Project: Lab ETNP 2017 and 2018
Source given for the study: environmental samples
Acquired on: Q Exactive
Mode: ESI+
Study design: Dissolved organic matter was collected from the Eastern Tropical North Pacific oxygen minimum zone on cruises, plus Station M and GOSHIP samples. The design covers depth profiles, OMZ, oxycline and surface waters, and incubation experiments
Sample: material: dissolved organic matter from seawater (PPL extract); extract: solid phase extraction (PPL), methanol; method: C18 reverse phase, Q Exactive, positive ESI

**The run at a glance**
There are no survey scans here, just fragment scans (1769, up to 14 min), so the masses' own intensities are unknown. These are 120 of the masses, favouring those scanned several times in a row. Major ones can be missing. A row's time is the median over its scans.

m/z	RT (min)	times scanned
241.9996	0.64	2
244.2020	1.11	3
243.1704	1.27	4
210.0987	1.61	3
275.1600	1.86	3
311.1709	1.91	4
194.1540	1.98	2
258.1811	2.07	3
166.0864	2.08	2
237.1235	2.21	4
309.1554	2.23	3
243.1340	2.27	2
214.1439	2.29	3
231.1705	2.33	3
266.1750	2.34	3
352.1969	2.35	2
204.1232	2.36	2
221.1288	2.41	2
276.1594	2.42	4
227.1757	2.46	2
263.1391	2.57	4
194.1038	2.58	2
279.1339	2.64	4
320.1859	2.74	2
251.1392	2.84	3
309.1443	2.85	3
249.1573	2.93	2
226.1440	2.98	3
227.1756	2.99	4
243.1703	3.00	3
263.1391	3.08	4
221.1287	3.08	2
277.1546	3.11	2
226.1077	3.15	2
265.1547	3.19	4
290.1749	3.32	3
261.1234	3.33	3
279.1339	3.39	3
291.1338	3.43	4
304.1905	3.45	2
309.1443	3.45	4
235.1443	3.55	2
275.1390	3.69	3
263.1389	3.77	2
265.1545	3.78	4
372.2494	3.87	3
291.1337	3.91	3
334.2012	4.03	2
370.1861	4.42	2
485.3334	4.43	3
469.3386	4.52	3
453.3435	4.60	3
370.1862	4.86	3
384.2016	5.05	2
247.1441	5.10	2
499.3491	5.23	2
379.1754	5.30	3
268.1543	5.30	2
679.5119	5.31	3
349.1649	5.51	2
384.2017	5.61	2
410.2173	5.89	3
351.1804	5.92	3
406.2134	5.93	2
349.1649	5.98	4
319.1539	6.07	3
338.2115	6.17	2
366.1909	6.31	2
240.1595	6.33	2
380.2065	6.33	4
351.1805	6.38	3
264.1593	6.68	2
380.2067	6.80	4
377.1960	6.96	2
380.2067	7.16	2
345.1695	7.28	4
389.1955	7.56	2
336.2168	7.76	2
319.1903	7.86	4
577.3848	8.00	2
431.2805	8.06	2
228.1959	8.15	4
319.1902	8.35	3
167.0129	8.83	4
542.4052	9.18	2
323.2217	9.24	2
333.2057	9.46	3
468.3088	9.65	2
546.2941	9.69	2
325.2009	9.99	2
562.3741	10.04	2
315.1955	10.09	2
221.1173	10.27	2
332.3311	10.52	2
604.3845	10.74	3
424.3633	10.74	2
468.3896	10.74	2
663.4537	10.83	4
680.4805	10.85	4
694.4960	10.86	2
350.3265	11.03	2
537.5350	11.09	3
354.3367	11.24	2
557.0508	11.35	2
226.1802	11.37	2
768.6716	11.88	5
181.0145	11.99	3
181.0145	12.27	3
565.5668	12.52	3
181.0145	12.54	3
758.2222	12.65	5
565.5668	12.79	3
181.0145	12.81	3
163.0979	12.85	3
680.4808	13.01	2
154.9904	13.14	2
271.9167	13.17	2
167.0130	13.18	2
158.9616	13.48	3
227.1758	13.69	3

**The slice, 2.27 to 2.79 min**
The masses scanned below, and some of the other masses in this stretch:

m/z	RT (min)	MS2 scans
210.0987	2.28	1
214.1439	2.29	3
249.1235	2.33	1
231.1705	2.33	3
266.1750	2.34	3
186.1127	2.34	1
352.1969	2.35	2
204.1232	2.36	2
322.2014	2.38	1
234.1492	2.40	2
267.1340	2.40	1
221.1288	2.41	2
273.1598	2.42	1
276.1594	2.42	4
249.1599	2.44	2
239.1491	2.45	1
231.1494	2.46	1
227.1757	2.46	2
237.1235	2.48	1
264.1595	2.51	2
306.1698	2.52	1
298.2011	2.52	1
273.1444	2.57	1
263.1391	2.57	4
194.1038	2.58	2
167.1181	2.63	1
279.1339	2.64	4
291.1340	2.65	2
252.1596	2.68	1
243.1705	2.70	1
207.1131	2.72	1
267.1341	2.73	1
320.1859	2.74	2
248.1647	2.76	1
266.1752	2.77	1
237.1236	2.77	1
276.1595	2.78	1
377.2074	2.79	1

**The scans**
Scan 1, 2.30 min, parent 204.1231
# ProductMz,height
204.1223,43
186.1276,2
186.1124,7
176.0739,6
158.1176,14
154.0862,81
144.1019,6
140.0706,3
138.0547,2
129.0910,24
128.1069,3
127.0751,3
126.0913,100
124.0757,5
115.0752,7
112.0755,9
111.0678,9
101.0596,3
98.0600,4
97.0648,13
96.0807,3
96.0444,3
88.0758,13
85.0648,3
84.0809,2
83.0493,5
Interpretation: The ion is C9H18NO4+. Estimated probability 1.00.
Fragment ions: 83.0493: C5H7O+ (loss of C4H11NO3) | 88.0758: C4H10NO+ (loss of C5H8O3) | 97.0648: C6H9O+ (loss of C3H9NO3) | 98.0600: C5H8NO+ (loss of C4H10O3) | 112.0755: C6H10NO+ (loss of C3H8O3) | 115.0752: C6H11O2+ (loss of C3H7NO2) | 124.0757: C7H10NO+ | 126.0913: C7H12NO+ (loss of C2H6O3) | 129.0910: C7H13O2+ (loss of C2H5NO2) | 144.1019: C7H14NO2+ (loss of C2H4O2) | 154.0862: C8H12NO2+ | 158.1176: C8H16NO2+ (loss of CH2O2) | 186.1124: C9H16NO3+ (loss of H2O) | 204.1223: precursor

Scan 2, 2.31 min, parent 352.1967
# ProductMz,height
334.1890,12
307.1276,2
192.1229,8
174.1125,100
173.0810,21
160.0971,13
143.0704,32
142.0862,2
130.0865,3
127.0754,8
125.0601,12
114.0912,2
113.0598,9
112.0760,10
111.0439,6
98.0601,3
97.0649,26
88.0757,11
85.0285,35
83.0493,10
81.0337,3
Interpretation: Best ion formula, uncertain: C15H30NO8+. Estimated probability 0.90.
Fragment ions: 83.0493: C5H7O+ | 85.0285: C4H5O2+ | 88.0757: C4H10NO+ | 97.0649: C6H9O+ | 111.0439: C6H7O2+ | 112.0760: C6H10NO+ | 113.0598: C6H9O2+ | 125.0601: C7H9O2+ | 127.0754: C7H11O2+ | 143.0704: C7H11O3+ | 160.0971: C7H14NO3+ (loss of C8H16O5) | 173.0810: C8H13O4+ (loss of C7H17NO4) | 174.1125: C8H16NO3+ (loss of C7H14O5) | 192.1229: C8H18NO4+ (loss of C7H12O4)

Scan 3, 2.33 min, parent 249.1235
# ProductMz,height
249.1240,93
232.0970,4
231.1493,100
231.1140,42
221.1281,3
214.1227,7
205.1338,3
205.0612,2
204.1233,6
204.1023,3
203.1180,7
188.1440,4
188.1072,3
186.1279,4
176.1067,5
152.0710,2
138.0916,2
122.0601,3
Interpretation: Best ion formula, uncertain: C13H17N2O3+.

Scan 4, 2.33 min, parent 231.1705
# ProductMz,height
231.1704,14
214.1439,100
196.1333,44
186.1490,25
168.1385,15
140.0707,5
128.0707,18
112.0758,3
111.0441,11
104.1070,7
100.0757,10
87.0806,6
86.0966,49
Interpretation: The ion is C11H23N2O3+. Estimated probability 1.00. Class: Fatty Acyls.
Fragment ions: 86.0966: C5H12N+ (loss of C6H11NO3) | 87.0806: C5H11O+ (loss of C6H12N2O2) | 100.0757: C5H10NO+ (loss of C6H13NO2) | 104.1070: C5H14NO+ (loss of C6H9NO2) | 111.0441: C6H7O2+ | 128.0707: C6H10NO2+ (loss of C5H13NO) | 168.1385: C10H18NO+ (loss of CH5NO2) | 186.1490: C10H20NO2+ (loss of CH3NO) | 196.1333: C11H18NO2+ (loss of H2O + NH3) | 214.1439: C11H20NO3+ (loss of NH3) | 231.1704: precursor

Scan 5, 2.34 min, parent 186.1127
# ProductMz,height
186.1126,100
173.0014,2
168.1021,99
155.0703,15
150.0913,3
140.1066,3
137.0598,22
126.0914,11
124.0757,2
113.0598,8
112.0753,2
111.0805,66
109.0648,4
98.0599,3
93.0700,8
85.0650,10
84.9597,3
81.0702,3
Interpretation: The ion is C9H16NO3+. Estimated probability 1.00.
Fragment ions: 85.0650: C5H9O+ (loss of C4H7NO2) | 93.0700: C7H9+ (loss of C2H7NO3) | 111.0805: C7H11O+ (loss of C2H5NO2) | 113.0598: C6H9O2+ (loss of C3H7NO) | 126.0914: C7H12NO+ (loss of C2H4O2) | 137.0598: C8H9O2+ | 155.0703: C8H11O3+ (loss of CH5N) | 168.1021: C9H14NO2+ (loss of H2O) | 186.1126: precursor

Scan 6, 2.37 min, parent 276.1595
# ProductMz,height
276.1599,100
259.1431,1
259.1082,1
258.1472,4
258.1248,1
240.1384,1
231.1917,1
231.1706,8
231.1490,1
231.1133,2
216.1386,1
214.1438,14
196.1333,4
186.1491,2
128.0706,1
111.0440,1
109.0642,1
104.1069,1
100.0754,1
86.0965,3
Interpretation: Best ion formula, uncertain: C16H22NO3+.

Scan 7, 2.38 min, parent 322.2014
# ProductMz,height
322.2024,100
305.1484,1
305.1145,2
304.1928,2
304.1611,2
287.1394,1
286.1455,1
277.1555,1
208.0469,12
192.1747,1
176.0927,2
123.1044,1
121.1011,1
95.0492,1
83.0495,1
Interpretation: Best ion formula, uncertain: C18H28NO4+. The call may need more than this one scan.

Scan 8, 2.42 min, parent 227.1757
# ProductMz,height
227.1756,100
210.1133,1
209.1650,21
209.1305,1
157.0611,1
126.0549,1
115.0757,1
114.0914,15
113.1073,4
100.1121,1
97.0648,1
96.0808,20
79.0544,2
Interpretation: The ion is C12H23N2O2+. Estimated probability 0.99.
Fragment ions: 79.0544: C6H7+ (loss of C6H16N2O2) | 96.0808: C6H10N+ (loss of C6H13NO2) | 100.1121: C6H14N+ (loss of C6H9NO2) | 113.1073: C6H13N2+ (loss of C6H10O2) | 114.0914: C6H12NO+ (loss of C6H11NO) | 126.0549: C6H8NO2+ (loss of C6H15N) | 209.1650: C12H21N2O+ (loss of H2O) | 227.1756: precursor

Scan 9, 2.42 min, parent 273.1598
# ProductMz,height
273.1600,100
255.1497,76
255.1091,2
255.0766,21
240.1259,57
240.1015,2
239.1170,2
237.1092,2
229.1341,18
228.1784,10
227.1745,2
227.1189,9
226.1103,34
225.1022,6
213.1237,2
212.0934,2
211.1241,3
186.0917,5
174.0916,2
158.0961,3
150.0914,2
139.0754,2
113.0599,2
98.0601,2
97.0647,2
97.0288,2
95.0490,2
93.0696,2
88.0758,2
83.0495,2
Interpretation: Ion C16H21N2O2+, likely [M+H]+ of C16H20N2O2; structure open. Estimated probability 0.86.
Fragment ions: 186.0917: C12H12NO+ (loss of C4H9NO) | 225.1022: C14H13N2O+ | 226.1103: C14H14N2O+• | 229.1341: C14H17N2O+ (loss of C2H4O) | 240.1259: C15H16N2O+• | 255.1497: C16H19N2O+ (loss of H2O) | 273.1600: precursor

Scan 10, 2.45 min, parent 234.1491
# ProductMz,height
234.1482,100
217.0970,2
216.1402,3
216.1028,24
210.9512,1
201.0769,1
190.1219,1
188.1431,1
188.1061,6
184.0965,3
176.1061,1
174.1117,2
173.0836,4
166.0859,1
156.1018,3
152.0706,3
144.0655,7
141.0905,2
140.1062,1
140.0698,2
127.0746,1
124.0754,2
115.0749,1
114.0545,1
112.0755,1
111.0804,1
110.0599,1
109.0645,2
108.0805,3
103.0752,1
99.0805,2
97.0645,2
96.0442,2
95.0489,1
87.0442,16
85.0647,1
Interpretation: The ion is C14H20NO2+.

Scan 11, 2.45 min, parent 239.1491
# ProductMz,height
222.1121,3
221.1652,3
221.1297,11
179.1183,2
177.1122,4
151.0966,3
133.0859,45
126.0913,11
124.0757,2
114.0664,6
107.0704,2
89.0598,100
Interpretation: Ion C10H23O6+, likely [M+H]+ of C10H22O6; structure open. Estimated probability 0.97. Class: Organooxygen compounds.
Fragment ions: 89.0598: C4H9O2+ (loss of C6H14O4) | 133.0859: C6H13O3+ (loss of C4H10O3) | 177.1122: C8H17O4+ (loss of C2H6O2)

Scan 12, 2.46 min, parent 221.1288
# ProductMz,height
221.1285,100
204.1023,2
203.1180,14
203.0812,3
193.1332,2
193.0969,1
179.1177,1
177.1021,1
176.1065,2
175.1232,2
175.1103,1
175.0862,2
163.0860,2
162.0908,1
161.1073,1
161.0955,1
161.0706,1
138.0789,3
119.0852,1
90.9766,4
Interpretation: The ion is C12H17N2O2+. Estimated probability 0.99.
Fragment ions: 138.0789: C7H10N2O+• | 161.0706: C9H9N2O+ (loss of C3H8O) | 161.0955: C11H13O+ (loss of CH4N2O) | 161.1073: C10H13N2+ (loss of C2H4O2) | 162.0908: C10H12NO+ (loss of C2H5NO) | 163.0860: C9H11N2O+ (loss of C3H6O) | 175.0862: C10H11N2O+ (loss of C2H6O) | 175.1232: C11H15N2+ (loss of CH2O2) | 176.1065: C11H14NO+ (loss of CH3NO) | 177.1021: C10H13N2O+ (loss of C2H4O) | 179.1177: C10H15N2O+ (loss of C2H2O) | 193.0969: C10H13N2O2+ (loss of C2H4) | 193.1332: C11H17N2O+ (loss of CO) | 203.1180: C12H15N2O+ (loss of H2O) | 204.1023: C12H14NO2+ (loss of NH3) | 221.1285: precursor

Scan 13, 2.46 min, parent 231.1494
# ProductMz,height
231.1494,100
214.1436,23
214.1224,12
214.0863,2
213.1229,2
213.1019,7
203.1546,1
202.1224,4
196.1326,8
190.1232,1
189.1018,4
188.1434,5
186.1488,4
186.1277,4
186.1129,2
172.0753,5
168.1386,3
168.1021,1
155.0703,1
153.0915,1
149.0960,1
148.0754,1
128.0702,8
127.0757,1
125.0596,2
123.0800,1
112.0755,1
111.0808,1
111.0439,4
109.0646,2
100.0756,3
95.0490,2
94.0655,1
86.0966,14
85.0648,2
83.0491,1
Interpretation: The ion is C14H19N2O+.

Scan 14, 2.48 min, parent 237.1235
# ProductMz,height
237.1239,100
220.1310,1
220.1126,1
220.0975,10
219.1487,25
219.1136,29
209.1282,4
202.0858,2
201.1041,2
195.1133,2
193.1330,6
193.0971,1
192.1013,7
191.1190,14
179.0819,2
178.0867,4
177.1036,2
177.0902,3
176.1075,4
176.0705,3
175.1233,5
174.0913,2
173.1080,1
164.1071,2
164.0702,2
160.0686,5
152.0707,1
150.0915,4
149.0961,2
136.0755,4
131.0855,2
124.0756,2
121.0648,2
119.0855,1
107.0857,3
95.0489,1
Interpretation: The ion is C12H17N2O3+. Estimated probability 0.99.
Fragment ions: 95.0489: C6H7O+ (loss of C6H10N2O2) | 107.0857: C8H11+ (loss of C4H6N2O3) | 119.0855: C9H11+ (loss of C3H6N2O3) | 121.0648: C8H9O+ (loss of C4H8N2O2) | 124.0756: C7H10NO+ (loss of C5H7NO2) | 131.0855: C10H11+ (loss of C2H6N2O3) | 136.0755: C8H10NO+ (loss of C4H7NO2) | 149.0961: C10H13O+ (loss of C2H4N2O2) | 150.0915: C9H12NO+ (loss of C3H5NO2) | 152.0707: C8H10NO2+ (loss of C4H7NO) | 164.0702: C9H10NO2+ (loss of C3H7NO) | 164.1071: C10H14NO+ (loss of C2H3NO2) | 173.1080: C11H13N2+ (loss of CH2O2 + H2O) | 174.0913: C11H12NO+ (loss of CH5NO2) | 175.1233: C11H15N2+ (loss of CH2O3) | 176.0705: C10H10NO2+ (loss of C2H7NO) | 176.1075: C11H14NO+ (loss of CH3NO2) | 177.0902: C11H13O2+ (loss of CH4N2O) | 178.0867: C10H12NO2+ (loss of C2H5NO) | 179.0819: C9H11N2O2+ (loss of C3H6O) | 192.1013: C11H14NO2+ (loss of CH3NO) | 193.0971: C10H13N2O2+ (loss of C2H4O) | 193.1330: C11H17N2O+ (loss of CO2) | 195.1133: C10H15N2O2+ (loss of C2H2O) | 202.0858: C12H12NO2+ (loss of H2O + NH3) | 209.1282: C11H17N2O2+ (loss of CO) | 219.1136: C12H15N2O2+ (loss of H2O) | 220.0975: C12H14NO3+ (loss of NH3) | 237.1239: precursor

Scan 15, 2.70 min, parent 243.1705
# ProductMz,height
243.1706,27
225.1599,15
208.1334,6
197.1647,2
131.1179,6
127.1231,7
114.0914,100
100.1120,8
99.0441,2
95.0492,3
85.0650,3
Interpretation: Ion C12H23N2O3+, likely [M+H]+ of C12H22N2O3; structure open. Estimated probability 0.87.
Fragment ions: 100.1120: C6H14N+ (loss of C6H9NO3) | 114.0914: C6H12NO+ (loss of C6H11NO2) | 127.1231: C7H15N2+ (loss of C5H8O3) | 131.1179: C6H15N2O+ (loss of C6H8O2) | 208.1334: C12H18NO2+ (loss of H2O + NH3) | 225.1599: C12H21N2O2+ (loss of H2O) | 243.1706: precursor

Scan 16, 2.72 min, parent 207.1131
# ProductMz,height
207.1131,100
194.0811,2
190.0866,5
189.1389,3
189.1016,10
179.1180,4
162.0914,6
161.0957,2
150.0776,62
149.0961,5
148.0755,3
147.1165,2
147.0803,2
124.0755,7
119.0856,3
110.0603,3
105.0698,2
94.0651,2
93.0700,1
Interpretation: The ion is C11H15N2O2+. This ion alone may not settle the call.

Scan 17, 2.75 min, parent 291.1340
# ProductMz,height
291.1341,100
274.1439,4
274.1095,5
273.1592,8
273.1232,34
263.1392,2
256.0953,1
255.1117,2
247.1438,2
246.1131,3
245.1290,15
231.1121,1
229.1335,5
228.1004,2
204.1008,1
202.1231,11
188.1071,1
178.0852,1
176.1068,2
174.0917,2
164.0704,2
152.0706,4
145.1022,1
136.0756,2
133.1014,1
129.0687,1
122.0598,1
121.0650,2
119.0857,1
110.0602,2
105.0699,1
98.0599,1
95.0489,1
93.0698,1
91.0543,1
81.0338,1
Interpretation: The ion is C15H19N2O4+. Estimated probability 0.99.
Fragment ions: 110.0602: C6H8NO+ (loss of C9H11NO3) | 121.0650: C8H9O+ (loss of C7H10N2O3) | 122.0598: C7H8NO+ (loss of C8H11NO3) | 136.0756: C8H10NO+ (loss of C7H9NO3) | 152.0706: C8H10NO2+ (loss of C7H9NO2) | 164.0704: C9H10NO2+ (loss of C6H9NO2) | 174.0917: C11H12NO+ (loss of C4H7NO3) | 176.1068: C11H14NO+ (loss of C4H5NO3) | 202.1231: C13H16NO+ (loss of C2H3NO3) | 229.1335: C14H17N2O+ (loss of CH2O3) | 245.1290: C14H17N2O2+ (loss of CH2O2) | 246.1131: C14H16NO3+ (loss of CH3NO) | 247.1438: C14H19N2O2+ (loss of CO2) | 263.1392: C14H19N2O3+ (loss of CO) | 273.1232: C15H17N2O3+ (loss of H2O) | 291.1341: precursor

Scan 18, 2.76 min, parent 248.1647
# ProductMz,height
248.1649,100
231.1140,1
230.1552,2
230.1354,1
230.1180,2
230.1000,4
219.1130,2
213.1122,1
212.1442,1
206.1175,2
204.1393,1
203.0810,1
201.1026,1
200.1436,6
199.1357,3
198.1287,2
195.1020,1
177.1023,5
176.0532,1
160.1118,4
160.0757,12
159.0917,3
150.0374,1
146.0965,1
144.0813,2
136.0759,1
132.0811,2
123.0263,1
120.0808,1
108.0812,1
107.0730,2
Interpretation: The ion is C15H22NO2+. Estimated probability 0.98.
Fragment ions: 107.0730: C7H9N+• | 108.0812: C7H10N+ (loss of C8H12O2) | 120.0808: C8H10N+ (loss of C7H12O2) | 132.0811: C9H10N+ (loss of C6H12O2) | 136.0759: C8H10NO+ (loss of C7H12O) | 144.0813: C10H10N+ (loss of C5H12O2) | 146.0965: C10H12N+ (loss of C5H10O2) | 160.0757: C10H10NO+ (loss of C5H12O) | 160.1118: C11H14N+ (loss of C4H8O2) | 198.1287: C14H16N+ | 199.1357: C14H17N+• | 200.1436: C14H18N+ (loss of CH4O2) | 206.1175: C12H16NO2+ (loss of C3H6) | 212.1442: C15H18N+ (loss of 2 H2O) | 248.1649: precursor

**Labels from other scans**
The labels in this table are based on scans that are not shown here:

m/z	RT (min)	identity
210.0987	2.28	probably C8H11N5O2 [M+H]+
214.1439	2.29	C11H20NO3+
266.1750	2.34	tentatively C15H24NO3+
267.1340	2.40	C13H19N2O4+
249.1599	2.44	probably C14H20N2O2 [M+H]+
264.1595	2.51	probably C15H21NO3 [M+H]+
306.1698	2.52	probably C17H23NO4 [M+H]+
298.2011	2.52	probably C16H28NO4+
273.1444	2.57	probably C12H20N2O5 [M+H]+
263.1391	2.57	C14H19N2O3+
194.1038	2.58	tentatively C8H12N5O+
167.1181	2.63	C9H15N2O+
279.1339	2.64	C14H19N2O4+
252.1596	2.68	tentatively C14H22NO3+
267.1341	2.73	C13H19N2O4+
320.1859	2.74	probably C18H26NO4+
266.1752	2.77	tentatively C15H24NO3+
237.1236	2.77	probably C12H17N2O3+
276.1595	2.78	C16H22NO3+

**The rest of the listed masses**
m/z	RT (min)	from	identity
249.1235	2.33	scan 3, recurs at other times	tentatively C13H17N2O3+ (perhaps background, or a peak's tail)
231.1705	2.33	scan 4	C11H23N2O3+
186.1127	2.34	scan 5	C9H16NO3+
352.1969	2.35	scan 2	tentatively C15H30NO8+
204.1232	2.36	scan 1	C9H18NO4+
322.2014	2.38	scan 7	tentatively C18H28NO4+
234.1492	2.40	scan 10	probably C14H20NO2+
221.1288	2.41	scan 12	C12H17N2O2+
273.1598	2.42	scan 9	probably C16H20N2O2 [M+H]+
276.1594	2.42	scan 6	tentatively C16H22NO3+
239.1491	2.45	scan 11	probably C10H22O6 [M+H]+
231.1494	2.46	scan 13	probably C14H19N2O+
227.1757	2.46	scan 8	C12H23N2O2+
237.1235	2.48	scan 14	C12H17N2O3+
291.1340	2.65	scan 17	C15H19N2O4+
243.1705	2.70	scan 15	probably C12H22N2O3 [M+H]+
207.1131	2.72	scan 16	probably C11H15N2O2+
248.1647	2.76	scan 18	C15H22NO2+
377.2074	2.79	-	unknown